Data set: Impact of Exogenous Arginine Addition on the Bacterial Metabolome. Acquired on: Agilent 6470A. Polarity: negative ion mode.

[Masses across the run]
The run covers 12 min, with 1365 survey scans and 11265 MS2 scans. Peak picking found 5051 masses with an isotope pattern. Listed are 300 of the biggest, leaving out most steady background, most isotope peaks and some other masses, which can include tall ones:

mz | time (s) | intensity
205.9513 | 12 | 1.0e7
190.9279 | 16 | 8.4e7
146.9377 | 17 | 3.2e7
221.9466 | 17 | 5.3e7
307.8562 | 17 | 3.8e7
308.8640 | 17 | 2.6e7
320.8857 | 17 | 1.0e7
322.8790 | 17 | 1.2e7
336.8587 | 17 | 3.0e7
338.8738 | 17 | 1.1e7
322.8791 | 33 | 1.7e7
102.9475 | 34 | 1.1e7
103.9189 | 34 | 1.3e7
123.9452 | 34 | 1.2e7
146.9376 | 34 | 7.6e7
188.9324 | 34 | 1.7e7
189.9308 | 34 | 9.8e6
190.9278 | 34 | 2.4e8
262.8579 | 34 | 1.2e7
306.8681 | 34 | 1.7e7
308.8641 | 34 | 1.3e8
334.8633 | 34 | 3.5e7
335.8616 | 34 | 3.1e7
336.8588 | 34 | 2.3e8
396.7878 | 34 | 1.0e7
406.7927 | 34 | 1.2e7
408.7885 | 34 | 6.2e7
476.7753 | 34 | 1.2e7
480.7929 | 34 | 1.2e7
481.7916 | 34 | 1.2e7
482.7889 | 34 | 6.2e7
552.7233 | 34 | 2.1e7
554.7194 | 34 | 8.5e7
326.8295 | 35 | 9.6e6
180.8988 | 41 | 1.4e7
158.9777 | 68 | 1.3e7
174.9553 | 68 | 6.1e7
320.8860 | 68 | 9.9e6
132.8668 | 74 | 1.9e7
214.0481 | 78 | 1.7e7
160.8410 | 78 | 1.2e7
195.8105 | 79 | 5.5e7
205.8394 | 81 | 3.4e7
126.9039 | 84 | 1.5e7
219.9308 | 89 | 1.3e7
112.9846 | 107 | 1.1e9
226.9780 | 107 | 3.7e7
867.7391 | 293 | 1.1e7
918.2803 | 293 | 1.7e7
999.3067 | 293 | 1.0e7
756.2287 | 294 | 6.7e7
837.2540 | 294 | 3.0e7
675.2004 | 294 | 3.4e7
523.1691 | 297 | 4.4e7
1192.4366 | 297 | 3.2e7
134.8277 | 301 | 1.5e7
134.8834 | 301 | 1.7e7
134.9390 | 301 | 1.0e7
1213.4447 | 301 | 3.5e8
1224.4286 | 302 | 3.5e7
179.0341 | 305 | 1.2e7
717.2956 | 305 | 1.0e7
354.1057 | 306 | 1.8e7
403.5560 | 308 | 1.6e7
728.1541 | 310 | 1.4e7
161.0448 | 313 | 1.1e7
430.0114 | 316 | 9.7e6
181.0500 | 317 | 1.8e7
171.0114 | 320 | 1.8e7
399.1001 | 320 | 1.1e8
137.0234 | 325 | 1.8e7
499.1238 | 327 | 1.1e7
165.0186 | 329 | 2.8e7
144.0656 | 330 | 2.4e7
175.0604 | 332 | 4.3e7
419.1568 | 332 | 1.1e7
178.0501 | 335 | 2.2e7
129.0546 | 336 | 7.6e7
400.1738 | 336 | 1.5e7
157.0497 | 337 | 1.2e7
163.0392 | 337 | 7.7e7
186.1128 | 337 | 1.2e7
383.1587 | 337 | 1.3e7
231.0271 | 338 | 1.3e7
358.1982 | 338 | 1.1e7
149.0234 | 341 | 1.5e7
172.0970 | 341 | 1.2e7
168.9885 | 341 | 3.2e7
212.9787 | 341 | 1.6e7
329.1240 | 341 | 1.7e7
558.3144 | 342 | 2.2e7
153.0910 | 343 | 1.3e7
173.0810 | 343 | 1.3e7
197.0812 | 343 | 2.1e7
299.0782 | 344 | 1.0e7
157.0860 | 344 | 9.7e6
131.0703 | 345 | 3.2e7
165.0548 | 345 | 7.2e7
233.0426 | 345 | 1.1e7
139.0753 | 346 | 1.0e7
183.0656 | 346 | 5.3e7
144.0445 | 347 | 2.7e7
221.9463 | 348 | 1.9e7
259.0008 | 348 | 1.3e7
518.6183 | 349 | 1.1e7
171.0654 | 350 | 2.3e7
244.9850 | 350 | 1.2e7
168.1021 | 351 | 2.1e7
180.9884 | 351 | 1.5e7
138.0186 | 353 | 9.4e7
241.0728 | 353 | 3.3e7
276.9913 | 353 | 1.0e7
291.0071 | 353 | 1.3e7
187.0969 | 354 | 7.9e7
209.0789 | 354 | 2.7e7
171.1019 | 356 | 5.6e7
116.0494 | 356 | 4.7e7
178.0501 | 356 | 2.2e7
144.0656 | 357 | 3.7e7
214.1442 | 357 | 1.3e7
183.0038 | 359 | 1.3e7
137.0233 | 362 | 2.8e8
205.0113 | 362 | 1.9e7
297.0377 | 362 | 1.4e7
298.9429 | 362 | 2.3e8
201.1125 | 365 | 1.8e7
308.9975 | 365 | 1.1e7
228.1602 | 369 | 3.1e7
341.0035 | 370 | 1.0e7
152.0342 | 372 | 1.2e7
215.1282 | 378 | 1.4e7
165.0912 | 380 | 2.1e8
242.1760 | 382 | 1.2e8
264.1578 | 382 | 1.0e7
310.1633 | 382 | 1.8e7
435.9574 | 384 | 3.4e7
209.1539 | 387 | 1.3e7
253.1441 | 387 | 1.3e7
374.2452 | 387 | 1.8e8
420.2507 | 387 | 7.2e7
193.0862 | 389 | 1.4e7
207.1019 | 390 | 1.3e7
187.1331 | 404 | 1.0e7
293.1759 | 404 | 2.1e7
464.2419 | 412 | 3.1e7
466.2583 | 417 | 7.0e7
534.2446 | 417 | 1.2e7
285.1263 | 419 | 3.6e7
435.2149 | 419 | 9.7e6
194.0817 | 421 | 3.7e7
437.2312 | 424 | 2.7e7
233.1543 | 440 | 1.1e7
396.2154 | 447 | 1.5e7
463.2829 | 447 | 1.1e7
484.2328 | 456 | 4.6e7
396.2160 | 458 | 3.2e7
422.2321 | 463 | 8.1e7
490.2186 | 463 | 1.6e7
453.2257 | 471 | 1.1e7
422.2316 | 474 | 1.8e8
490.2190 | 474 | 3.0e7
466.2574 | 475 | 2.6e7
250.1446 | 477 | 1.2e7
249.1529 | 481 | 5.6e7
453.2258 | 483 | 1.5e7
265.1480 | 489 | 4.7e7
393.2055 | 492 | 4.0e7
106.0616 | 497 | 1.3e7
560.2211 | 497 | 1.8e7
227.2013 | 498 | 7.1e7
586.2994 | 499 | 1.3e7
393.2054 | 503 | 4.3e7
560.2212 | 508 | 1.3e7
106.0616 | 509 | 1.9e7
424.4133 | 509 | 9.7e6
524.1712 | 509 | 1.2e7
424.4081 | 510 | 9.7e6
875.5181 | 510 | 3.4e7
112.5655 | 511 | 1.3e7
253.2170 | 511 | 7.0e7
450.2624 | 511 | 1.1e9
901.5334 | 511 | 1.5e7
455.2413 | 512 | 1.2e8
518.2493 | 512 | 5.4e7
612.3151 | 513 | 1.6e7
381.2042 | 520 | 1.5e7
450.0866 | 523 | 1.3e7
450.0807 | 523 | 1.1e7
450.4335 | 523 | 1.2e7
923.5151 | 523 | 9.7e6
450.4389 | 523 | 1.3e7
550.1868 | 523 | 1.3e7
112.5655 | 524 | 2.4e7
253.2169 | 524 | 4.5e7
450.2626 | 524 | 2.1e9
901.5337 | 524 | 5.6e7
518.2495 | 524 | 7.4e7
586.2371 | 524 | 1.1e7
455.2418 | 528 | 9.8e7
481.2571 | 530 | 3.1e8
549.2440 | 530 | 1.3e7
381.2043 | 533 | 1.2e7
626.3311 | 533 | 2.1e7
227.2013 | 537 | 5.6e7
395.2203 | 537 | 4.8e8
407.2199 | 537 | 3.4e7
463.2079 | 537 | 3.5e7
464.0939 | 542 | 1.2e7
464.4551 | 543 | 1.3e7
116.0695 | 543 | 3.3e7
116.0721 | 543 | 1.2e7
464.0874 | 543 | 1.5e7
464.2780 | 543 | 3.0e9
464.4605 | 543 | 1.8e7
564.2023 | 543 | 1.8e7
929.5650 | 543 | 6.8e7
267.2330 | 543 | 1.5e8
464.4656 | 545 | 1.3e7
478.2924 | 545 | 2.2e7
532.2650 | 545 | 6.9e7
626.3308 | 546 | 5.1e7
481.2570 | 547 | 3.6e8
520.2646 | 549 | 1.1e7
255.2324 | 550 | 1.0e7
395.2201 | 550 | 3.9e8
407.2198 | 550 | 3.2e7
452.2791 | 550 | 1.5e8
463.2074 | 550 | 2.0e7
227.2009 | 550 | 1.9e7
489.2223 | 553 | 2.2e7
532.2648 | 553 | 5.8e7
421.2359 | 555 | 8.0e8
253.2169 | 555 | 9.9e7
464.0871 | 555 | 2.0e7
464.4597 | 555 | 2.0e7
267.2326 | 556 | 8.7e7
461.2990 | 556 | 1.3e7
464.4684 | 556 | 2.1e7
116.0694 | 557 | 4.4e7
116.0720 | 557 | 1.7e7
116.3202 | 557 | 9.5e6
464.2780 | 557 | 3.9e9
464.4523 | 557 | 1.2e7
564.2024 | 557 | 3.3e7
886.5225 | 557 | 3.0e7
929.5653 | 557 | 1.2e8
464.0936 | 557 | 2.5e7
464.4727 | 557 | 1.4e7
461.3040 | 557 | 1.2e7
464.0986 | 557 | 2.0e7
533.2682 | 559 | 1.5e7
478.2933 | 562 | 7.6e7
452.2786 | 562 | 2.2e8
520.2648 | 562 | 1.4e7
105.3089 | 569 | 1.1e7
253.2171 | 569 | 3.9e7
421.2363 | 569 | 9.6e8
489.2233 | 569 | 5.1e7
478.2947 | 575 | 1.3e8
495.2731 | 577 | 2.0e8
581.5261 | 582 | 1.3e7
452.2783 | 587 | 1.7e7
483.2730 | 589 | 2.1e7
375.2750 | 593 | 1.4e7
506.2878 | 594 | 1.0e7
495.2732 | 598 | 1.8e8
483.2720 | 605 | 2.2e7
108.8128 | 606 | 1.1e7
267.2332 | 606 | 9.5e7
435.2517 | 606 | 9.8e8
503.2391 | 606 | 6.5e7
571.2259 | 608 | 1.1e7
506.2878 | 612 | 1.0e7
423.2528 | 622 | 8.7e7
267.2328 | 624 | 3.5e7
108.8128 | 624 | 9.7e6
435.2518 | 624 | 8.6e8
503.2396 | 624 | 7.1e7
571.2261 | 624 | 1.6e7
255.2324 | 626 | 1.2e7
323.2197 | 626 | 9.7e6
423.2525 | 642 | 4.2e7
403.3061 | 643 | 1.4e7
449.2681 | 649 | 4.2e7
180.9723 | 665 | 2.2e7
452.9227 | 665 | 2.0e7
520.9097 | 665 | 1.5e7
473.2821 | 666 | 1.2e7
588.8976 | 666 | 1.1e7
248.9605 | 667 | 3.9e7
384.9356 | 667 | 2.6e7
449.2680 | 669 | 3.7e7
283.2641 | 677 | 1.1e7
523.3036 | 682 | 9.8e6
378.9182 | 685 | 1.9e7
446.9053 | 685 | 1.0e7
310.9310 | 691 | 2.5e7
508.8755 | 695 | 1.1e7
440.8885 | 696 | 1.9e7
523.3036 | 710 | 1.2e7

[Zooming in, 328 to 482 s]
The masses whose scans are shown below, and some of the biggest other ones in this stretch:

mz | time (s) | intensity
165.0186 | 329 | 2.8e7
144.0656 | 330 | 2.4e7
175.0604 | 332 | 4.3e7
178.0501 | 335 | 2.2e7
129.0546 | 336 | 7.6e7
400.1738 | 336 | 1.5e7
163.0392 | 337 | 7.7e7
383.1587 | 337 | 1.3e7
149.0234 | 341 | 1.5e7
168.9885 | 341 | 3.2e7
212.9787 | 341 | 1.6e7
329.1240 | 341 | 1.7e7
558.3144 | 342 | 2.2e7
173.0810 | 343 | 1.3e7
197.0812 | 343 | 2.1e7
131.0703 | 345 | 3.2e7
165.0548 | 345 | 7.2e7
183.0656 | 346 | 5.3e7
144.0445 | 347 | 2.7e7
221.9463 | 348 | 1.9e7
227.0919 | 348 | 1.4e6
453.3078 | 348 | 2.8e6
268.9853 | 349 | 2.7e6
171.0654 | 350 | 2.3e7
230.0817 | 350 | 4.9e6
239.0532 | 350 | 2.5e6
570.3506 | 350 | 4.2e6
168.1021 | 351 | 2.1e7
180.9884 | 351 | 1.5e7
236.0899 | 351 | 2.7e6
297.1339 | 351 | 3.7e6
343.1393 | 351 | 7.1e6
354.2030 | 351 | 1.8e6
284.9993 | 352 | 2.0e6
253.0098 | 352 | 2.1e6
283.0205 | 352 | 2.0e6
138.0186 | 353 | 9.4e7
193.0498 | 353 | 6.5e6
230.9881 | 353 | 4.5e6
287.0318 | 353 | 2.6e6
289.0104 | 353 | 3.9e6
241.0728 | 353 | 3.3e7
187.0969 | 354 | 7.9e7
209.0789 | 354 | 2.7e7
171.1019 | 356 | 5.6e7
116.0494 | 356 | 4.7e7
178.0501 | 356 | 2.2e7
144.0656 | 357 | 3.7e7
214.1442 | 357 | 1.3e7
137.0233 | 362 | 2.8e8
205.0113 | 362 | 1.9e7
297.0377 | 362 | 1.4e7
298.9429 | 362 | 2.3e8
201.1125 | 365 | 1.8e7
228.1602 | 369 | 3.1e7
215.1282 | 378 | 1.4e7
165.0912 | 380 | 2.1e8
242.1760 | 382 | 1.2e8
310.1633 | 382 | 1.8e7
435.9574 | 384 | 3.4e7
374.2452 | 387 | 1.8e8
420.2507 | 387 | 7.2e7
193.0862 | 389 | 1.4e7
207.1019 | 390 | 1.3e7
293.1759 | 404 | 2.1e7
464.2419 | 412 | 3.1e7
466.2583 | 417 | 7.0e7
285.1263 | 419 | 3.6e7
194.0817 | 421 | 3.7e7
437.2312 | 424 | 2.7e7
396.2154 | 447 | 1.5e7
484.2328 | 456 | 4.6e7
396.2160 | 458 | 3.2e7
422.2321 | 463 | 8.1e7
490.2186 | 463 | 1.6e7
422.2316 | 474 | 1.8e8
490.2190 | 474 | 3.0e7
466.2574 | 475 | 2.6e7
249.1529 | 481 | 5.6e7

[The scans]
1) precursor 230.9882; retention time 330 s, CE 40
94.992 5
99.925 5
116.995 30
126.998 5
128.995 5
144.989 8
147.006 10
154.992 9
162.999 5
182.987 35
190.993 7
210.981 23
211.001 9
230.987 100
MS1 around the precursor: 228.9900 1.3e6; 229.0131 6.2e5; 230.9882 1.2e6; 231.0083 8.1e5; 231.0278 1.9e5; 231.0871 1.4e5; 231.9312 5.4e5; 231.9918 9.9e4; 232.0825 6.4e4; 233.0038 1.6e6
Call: Likely formula C7H2F6O2 ([M-H]-, ion C7HF6O2-). A better scan would help confirm this. The spectrum may be mixed.
Peak assignments: 116.995 C5F3- | 154.992 C5F5- (loss of C2HFO2) | 210.981 C7F5O2- (loss of HF) | 230.987 precursor

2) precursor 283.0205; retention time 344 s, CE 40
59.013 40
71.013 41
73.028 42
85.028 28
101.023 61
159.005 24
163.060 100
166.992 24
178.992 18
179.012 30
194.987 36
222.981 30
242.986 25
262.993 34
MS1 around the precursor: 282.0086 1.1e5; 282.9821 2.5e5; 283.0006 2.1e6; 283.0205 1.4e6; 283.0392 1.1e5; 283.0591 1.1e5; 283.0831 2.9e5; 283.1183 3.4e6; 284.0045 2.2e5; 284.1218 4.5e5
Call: No formula scored well. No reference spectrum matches. The spectrum may be mixed.

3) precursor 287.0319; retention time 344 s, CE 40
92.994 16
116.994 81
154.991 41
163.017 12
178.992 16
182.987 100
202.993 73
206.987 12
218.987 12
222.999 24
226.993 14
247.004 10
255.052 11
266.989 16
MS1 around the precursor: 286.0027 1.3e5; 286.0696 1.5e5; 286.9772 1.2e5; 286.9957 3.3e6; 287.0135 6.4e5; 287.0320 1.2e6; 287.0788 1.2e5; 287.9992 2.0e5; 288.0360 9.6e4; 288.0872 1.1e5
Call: Best ion formula, uncertain: C12H12ClO6-. This ion alone may not settle the call. Some main peaks are unassigned, so the spectrum may be mixed. The spectrum may be mixed.

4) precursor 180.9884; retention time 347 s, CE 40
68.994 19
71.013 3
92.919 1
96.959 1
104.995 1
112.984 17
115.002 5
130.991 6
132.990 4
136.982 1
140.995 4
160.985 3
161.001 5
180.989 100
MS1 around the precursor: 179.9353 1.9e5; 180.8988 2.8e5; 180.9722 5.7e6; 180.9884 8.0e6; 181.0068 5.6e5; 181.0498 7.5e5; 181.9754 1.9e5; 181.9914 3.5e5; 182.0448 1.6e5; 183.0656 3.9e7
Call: No formula scored well. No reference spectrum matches.

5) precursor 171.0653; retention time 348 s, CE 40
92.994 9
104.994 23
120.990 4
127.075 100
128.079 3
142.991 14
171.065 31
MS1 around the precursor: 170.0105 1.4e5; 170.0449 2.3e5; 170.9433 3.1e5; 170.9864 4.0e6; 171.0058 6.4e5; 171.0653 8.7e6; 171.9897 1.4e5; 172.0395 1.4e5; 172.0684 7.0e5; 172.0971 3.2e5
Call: Likely formula C8H12O4 ([M-H]-, ion C8H11O4-).
Peak assignments: 127.075 C7H11O2- (loss of CO2) | 171.065 precursor
Candidates for C8H12O4 [M-H]-, with the chance of each: 1,4-Cyclohexanedicarboxylic acid, O=C(O)C1CCC(C(=O)O)CC1 (0.30) | 1,3-Cyclohexanedicarboxylic acid, O=C(O)C1CCCC(C(=O)O)C1 (0.06) | cyclohexane-1,1-dicarboxylic acid, O=C(O)C1(C(=O)O)CCCCC1 (0.05) | 1,2-Cyclohexanedicarboxylic acid, O=C(O)C1CCCCC1C(=O)O (0.04) | something else (0.55)

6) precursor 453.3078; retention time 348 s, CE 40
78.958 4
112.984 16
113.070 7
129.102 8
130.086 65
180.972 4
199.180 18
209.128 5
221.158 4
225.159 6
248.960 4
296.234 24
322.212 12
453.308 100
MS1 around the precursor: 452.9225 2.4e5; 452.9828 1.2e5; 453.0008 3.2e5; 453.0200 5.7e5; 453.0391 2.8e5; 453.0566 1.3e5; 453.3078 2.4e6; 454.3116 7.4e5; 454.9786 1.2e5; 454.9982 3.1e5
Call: Likely formula C23H42N4O5 ([M-H]-, ion C23H41N4O5-).
Peak assignments: 113.070 C5H9N2O- | 129.102 C6H13N2O- | 130.086 C6H12NO2- | 199.180 C11H23N2O- | 209.128 C11H17N2O2- | 225.159 C12H21N2O2- | 296.234 C16H30N3O2- | 322.212 C17H28N3O3- | 453.308 precursor

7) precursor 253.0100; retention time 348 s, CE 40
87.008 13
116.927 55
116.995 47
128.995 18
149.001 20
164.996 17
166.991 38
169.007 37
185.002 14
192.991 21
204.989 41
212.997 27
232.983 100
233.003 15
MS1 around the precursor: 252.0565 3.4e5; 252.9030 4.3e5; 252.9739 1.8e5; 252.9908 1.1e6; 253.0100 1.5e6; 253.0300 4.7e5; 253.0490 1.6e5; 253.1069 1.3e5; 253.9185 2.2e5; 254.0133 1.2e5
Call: Ion formula C7H4F7O2-; adduct and structure open. The spectrum may be mixed.
Peak assignments: 116.995 C5F3- | 149.001 C6HF4- | 166.991 C6F5- | 185.002 C6H2F5O- (loss of CH2F2O) | 204.989 C6F7- (loss of CH4O2) | 233.003 C7H3F6O2- (loss of HF)

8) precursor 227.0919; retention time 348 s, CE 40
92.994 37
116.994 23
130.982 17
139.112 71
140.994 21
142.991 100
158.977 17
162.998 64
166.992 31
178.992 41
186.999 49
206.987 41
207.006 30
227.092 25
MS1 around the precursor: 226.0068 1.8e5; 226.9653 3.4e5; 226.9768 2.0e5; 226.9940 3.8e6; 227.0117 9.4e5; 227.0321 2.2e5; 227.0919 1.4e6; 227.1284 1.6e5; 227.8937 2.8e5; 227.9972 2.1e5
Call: Best ion formula, uncertain: C11H15O5-. Some main peaks are unassigned, so the spectrum may be mixed. The spectrum may be mixed.

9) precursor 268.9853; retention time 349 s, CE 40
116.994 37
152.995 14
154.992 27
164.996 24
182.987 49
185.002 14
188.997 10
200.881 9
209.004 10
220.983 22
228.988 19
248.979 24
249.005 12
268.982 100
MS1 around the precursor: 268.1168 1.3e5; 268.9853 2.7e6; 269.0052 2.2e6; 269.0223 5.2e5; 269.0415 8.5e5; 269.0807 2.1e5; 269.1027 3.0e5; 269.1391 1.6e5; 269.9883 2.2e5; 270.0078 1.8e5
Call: Precursor loses HF to 248.979. No formula scored well. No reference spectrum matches. The spectrum may be mixed.

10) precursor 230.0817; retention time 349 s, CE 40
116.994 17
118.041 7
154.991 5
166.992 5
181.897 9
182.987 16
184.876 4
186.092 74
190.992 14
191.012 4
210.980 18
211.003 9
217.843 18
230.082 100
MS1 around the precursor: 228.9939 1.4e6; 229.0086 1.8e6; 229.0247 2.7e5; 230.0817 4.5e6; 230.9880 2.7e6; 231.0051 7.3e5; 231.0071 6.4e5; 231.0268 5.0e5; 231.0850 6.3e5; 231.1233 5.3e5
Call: Likely formula C13H13NO3 ([M-H]-, ion C13H12NO3-).

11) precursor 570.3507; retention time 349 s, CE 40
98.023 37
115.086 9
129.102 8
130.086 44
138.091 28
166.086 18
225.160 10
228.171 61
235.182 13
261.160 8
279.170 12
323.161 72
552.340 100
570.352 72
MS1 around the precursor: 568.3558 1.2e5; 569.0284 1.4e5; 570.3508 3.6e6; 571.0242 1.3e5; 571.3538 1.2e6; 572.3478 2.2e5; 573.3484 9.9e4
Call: Likely formula C27H49N5O8 ([M-H]-, ion C27H48N5O8-).
Peak assignments: 98.023 C4H4NO2- | 115.086 C5H11N2O- | 129.102 C6H13N2O- | 130.086 C6H12NO2- | 138.091 C8H12NO- | 166.086 C9H12NO2- | 225.160 C12H21N2O2- | 228.171 C11H22N3O2- | 235.182 C14H23N2O- | 261.160 C15H21N2O2- | 279.170 C15H23N2O3- | 323.161 C16H23N2O5- | 552.340 C27H46N5O7- (loss of H2O) | 570.352 precursor

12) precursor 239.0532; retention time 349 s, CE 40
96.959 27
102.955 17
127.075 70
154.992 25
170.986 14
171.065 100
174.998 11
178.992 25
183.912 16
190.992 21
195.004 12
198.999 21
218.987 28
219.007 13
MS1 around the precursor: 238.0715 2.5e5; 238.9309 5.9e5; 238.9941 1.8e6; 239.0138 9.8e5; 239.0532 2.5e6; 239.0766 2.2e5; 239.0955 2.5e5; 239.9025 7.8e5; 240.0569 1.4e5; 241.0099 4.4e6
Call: Appears at about the same time as scan 5, and the two masses fit one molecule, C8H12O4, as [M-H]- there and [M-H+HCOONa]- here. That would make the ion C9H12NaO6-.

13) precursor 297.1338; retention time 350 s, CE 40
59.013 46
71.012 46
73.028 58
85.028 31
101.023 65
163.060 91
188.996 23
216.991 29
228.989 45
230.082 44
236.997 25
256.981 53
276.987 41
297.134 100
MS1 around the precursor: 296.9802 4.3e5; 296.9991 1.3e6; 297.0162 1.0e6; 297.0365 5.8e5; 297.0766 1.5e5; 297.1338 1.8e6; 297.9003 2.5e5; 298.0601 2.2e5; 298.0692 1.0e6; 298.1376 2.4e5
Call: Best ion formula, uncertain: C15H21O6-. The spectrum may be mixed.

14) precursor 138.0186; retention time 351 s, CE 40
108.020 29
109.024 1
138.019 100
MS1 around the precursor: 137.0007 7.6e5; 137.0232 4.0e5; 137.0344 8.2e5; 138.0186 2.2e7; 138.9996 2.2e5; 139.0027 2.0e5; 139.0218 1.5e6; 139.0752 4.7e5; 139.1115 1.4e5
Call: Likely formula C6H5NO3 ([M-H]-, ion C6H4NO3-).

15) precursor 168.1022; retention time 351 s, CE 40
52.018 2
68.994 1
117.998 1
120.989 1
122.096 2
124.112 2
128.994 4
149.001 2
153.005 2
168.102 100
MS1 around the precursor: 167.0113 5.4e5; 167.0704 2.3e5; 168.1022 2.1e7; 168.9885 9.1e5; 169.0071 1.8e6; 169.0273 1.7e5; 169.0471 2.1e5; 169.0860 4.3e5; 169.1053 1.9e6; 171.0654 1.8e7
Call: Best ion formula, uncertain: C9H14NO2-.

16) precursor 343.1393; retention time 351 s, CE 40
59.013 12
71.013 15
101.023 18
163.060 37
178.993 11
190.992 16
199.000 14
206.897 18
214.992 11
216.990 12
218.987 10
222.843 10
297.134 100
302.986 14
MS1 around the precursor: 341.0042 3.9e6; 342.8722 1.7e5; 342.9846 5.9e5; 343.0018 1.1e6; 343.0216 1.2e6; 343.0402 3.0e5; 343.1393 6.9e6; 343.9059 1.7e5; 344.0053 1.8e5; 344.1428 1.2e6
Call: Ion formula C16H23O8-; adduct and structure open.
Peak assignments: 59.013 C2H3O2- | 71.013 C3H3O2- | 101.023 C4H5O3- | 163.060 C6H11O5- | 297.134 C15H21O6- (loss of CH2O2)

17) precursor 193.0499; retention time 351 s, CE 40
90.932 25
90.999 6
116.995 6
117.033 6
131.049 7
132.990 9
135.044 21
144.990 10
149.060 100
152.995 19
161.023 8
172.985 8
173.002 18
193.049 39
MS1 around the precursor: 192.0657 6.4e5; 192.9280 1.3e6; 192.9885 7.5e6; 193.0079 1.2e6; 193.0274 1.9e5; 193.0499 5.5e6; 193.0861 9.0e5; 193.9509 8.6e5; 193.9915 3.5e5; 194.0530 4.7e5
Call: Likely formula C10H10O4 ([M-H]-, ion C10H9O4-).
Peak assignments: 117.033 C8H5O- (loss of C2H4O3) | 131.049 C9H7O- (loss of CH2O3) | 135.044 C8H7O2- (loss of C2H2O2) | 149.060 C9H9O2- (loss of CO2) | 161.023 C9H5O3- (loss of CH4O) | 193.049 precursor

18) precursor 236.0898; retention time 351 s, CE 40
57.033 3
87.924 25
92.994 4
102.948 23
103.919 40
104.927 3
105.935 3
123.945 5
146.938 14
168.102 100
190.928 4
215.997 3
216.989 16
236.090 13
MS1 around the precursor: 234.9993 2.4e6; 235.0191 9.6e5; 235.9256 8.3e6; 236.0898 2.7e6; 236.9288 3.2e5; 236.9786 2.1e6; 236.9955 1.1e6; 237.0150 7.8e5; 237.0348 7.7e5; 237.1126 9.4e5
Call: Best ion formula, uncertain: C10H15NNaO4-. This ion alone may not settle the call. Some main peaks are unassigned, so the spectrum may be mixed. The spectrum may be mixed.

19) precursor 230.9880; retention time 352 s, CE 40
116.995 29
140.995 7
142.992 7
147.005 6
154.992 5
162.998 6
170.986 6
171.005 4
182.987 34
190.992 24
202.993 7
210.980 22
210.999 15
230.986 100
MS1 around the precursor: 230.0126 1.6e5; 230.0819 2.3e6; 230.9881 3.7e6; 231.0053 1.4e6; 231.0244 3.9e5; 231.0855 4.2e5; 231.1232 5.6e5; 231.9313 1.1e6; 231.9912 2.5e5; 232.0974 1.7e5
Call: Likely formula C7H2F6O2 ([M-H]-, ion C7HF6O2-). A better scan would help confirm this.
Peak assignments: 116.995 C5F3- | 142.992 C4F5- (loss of C3HFO2) | 170.986 C5F5O- (loss of C2HFO) | 202.993 C6HF6O- (loss of CO) | 210.980 C7F5O2- (loss of HF) | 230.986 precursor

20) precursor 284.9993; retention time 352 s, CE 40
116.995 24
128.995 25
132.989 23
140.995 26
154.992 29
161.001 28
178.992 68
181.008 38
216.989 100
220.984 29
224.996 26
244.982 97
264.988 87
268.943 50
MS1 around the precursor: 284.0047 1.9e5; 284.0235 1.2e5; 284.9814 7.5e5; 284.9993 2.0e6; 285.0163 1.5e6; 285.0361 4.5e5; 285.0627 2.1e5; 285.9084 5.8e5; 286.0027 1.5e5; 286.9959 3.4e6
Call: No formula scored well. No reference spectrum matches. The spectrum may be mixed.

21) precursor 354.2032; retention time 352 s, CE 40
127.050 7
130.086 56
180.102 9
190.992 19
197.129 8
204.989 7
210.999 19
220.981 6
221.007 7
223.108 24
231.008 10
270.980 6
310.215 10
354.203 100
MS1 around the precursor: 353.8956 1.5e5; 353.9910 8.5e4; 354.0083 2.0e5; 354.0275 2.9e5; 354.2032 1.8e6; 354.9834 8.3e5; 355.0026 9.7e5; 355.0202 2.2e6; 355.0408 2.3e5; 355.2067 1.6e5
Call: Ion formula C17H28N3O5-; adduct and structure open. A better scan would help confirm this.
Peak assignments: 127.050 C5H7N2O2- | 130.086 C6H12NO2- | 180.102 C10H14NO2- | 197.129 C10H17N2O2- | 223.108 C11H15N2O3- | 354.203 precursor

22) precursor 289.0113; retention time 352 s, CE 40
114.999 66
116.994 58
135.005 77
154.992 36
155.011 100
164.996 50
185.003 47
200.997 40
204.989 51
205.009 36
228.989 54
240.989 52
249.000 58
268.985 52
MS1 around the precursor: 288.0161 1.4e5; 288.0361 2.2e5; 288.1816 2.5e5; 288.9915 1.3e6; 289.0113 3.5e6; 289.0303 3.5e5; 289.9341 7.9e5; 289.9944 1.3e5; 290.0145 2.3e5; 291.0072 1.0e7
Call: Precursor loses C2H4O2 to 228.989. No formula scored well. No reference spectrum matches.

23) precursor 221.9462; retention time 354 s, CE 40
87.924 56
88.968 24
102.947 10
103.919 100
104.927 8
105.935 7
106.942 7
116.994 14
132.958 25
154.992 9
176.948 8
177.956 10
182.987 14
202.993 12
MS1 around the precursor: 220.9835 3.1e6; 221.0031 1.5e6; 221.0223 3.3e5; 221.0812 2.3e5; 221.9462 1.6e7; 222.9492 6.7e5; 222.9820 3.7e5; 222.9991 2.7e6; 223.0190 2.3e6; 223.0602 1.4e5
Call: Reads as inorganic or metal-containing ion.

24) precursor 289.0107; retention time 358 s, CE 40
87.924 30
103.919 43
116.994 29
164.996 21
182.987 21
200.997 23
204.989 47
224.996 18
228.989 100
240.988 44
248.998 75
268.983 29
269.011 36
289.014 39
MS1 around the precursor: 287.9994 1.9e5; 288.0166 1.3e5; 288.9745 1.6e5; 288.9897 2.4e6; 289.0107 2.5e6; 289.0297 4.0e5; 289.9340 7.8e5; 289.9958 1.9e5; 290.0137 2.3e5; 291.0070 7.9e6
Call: Precursor loses C2H4O2 to 228.989. No formula scored well. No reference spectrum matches. The spectrum may be mixed.

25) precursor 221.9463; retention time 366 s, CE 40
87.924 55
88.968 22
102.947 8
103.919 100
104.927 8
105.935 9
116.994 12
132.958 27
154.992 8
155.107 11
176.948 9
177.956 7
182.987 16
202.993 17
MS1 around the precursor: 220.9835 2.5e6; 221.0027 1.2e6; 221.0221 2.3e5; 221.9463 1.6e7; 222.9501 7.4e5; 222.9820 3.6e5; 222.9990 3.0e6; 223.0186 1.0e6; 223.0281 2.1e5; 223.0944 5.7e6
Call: Reads as inorganic or metal-containing ion.

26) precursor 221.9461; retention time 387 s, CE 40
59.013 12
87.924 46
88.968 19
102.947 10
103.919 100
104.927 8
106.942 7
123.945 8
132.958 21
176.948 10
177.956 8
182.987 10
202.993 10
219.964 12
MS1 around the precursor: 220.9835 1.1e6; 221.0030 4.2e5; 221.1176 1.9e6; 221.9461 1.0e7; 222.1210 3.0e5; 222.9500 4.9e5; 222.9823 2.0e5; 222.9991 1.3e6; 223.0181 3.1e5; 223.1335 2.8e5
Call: Reads as inorganic or metal-containing ion.

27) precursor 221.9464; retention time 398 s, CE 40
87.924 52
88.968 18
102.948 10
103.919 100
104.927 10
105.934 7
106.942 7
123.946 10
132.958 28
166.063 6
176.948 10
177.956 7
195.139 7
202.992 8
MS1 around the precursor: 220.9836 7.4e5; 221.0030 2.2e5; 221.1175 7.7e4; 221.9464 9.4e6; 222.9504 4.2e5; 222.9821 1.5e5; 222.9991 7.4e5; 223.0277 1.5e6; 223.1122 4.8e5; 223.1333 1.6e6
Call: Reads as inorganic or metal-containing ion.

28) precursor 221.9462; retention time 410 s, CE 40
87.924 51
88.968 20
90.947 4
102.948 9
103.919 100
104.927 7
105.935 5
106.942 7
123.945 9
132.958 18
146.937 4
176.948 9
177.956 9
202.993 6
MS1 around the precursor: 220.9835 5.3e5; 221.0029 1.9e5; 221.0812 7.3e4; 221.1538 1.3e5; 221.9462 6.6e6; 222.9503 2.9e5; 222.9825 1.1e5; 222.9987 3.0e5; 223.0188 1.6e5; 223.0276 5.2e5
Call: Reads as inorganic or metal-containing ion.

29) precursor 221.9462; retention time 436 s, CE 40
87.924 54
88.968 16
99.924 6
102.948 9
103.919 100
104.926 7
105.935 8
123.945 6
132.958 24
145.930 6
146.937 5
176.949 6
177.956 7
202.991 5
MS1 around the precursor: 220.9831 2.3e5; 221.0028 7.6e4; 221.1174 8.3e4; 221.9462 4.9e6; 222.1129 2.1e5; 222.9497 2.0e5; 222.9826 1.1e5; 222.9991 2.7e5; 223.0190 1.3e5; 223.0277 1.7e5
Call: Reads as inorganic or metal-containing ion.

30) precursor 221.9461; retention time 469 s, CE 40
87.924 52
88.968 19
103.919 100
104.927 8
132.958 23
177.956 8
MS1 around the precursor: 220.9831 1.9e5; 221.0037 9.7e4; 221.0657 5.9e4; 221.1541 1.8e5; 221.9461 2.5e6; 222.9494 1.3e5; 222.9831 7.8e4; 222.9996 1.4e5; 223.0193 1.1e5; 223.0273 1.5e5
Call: Reads as inorganic or metal-containing ion.

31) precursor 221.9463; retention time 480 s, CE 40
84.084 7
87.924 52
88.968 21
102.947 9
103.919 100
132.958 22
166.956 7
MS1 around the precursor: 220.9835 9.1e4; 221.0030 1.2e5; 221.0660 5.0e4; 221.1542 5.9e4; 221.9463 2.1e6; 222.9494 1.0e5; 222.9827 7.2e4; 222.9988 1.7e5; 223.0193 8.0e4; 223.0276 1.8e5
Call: Reads as inorganic or metal-containing ion.

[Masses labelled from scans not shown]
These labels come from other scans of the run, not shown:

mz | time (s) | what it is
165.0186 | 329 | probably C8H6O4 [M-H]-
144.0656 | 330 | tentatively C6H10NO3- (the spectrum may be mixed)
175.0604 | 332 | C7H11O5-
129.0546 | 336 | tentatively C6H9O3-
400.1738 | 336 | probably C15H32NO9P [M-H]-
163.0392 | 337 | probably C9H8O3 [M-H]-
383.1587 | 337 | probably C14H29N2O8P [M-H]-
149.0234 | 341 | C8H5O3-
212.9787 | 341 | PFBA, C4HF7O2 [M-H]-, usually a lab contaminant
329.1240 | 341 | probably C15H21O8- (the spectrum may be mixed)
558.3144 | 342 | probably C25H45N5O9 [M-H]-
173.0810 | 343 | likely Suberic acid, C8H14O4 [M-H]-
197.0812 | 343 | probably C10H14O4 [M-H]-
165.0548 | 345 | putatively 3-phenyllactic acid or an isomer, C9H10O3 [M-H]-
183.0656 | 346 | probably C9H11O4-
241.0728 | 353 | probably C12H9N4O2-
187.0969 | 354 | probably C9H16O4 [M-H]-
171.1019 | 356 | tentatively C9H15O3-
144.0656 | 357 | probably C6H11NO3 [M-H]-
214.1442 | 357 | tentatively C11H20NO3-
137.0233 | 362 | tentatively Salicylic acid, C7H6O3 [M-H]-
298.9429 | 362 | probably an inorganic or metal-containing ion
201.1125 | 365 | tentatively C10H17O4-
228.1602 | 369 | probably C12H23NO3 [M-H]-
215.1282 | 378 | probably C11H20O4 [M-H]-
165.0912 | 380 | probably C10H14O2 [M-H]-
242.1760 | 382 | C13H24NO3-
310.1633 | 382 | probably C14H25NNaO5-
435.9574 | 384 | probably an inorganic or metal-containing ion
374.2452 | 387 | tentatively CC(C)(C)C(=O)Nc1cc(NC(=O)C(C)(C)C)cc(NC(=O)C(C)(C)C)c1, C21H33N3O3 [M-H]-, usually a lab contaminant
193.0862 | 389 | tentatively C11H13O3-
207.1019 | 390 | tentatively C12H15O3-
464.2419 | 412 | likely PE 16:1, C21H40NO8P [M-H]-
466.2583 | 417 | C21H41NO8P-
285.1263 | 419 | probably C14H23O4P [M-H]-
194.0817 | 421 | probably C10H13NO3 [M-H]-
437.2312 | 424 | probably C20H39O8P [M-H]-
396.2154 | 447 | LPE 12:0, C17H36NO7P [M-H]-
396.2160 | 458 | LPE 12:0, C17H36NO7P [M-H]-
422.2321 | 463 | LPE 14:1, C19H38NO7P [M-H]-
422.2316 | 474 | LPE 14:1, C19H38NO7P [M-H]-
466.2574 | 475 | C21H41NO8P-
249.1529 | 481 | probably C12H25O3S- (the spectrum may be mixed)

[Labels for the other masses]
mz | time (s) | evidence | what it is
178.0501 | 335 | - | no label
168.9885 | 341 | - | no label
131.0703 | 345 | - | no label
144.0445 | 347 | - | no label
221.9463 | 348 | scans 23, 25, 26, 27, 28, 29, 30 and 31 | probably an inorganic or metal-containing ion
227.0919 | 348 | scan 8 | tentatively C11H15O5- (the spectrum may be mixed)
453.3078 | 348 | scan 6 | probably C23H42N4O5 [M-H]-
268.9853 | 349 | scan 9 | no label
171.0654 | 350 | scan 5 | probably C8H12O4 [M-H]-
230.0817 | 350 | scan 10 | probably C13H13NO3 [M-H]-
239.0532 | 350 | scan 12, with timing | probably [M-H+HCOONa]- of the molecule that gives 171.0654 (C8H12O4)
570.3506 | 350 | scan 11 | probably C27H49N5O8 [M-H]-
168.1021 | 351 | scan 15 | tentatively C9H14NO2-
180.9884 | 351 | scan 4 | no label
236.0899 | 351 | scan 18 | tentatively C10H15NNaO4- (the spectrum may be mixed)
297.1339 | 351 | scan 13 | tentatively C15H21O6- (the spectrum may be mixed)
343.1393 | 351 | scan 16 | C16H23O8-
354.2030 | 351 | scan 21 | probably C17H28N3O5-
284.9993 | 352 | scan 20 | no label
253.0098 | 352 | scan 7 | C7H4F7O2- (the spectrum may be mixed)
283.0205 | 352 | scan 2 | no label
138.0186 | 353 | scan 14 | probably C6H5NO3 [M-H]-
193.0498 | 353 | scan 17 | probably C10H10O4 [M-H]-
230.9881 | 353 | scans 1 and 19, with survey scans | probably an isotope peak of 228.9893, and not the ion that its scan alone suggests
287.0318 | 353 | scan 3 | tentatively C12H12ClO6- (the spectrum may be mixed)
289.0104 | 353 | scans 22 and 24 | no label
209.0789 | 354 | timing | probably [M+Na-2H]- of the molecule that gives 187.0969 (C9H16O4)
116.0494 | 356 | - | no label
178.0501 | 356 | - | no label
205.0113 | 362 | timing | probably [M-H+HCOONa]- of the molecule that gives 137.0233 (tentatively Salicylic acid)
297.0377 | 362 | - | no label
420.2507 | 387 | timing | probably [M+HCOO]- of the molecule that gives 374.2452 (C21H33N3O3), usually a lab contaminant
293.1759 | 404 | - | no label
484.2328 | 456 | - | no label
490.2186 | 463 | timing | probably [M-H+HCOONa]- of the molecule that gives 422.2321 (LPE 14:1)
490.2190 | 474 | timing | probably [M-H+HCOONa]- of the molecule that gives 422.2316 (LPE 14:1)

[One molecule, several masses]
- At 350 s, 2 masses probably come from one molecule, C8H12O4: 171.0654 [M-H]- and 239.0532 [M-H+HCOONa]-.
- At 354 s, 2 masses probably come from one molecule, C9H16O4: 187.0969 [M-H]- and 209.0789 [M+Na-2H]-.
- At 362 s, 2 masses probably come from one molecule, tentatively Salicylic acid (C7H6O3): 137.0233 [M-H]- and 205.0113 [M-H+HCOONa]-.
- At 387 s, 2 masses probably come from one molecule, tentatively CC(C)(C)C(=O)Nc1cc(NC(=O)C(C)(C)C)cc(NC(=O)C(C)(C)C)c1 (C21H33N3O3), usually a lab contaminant: 374.2452 [M-H]- and 420.2507 [M+HCOO]-.
- At 463 s, 2 masses probably come from one molecule, LPE 14:1 (C19H38NO7P): 422.2321 [M-H]- and 490.2186 [M-H+HCOONa]-.
- At 474 s, 2 masses probably come from one molecule, LPE 14:1 (C19H38NO7P): 422.2316 [M-H]- and 490.2190 [M-H+HCOONa]-.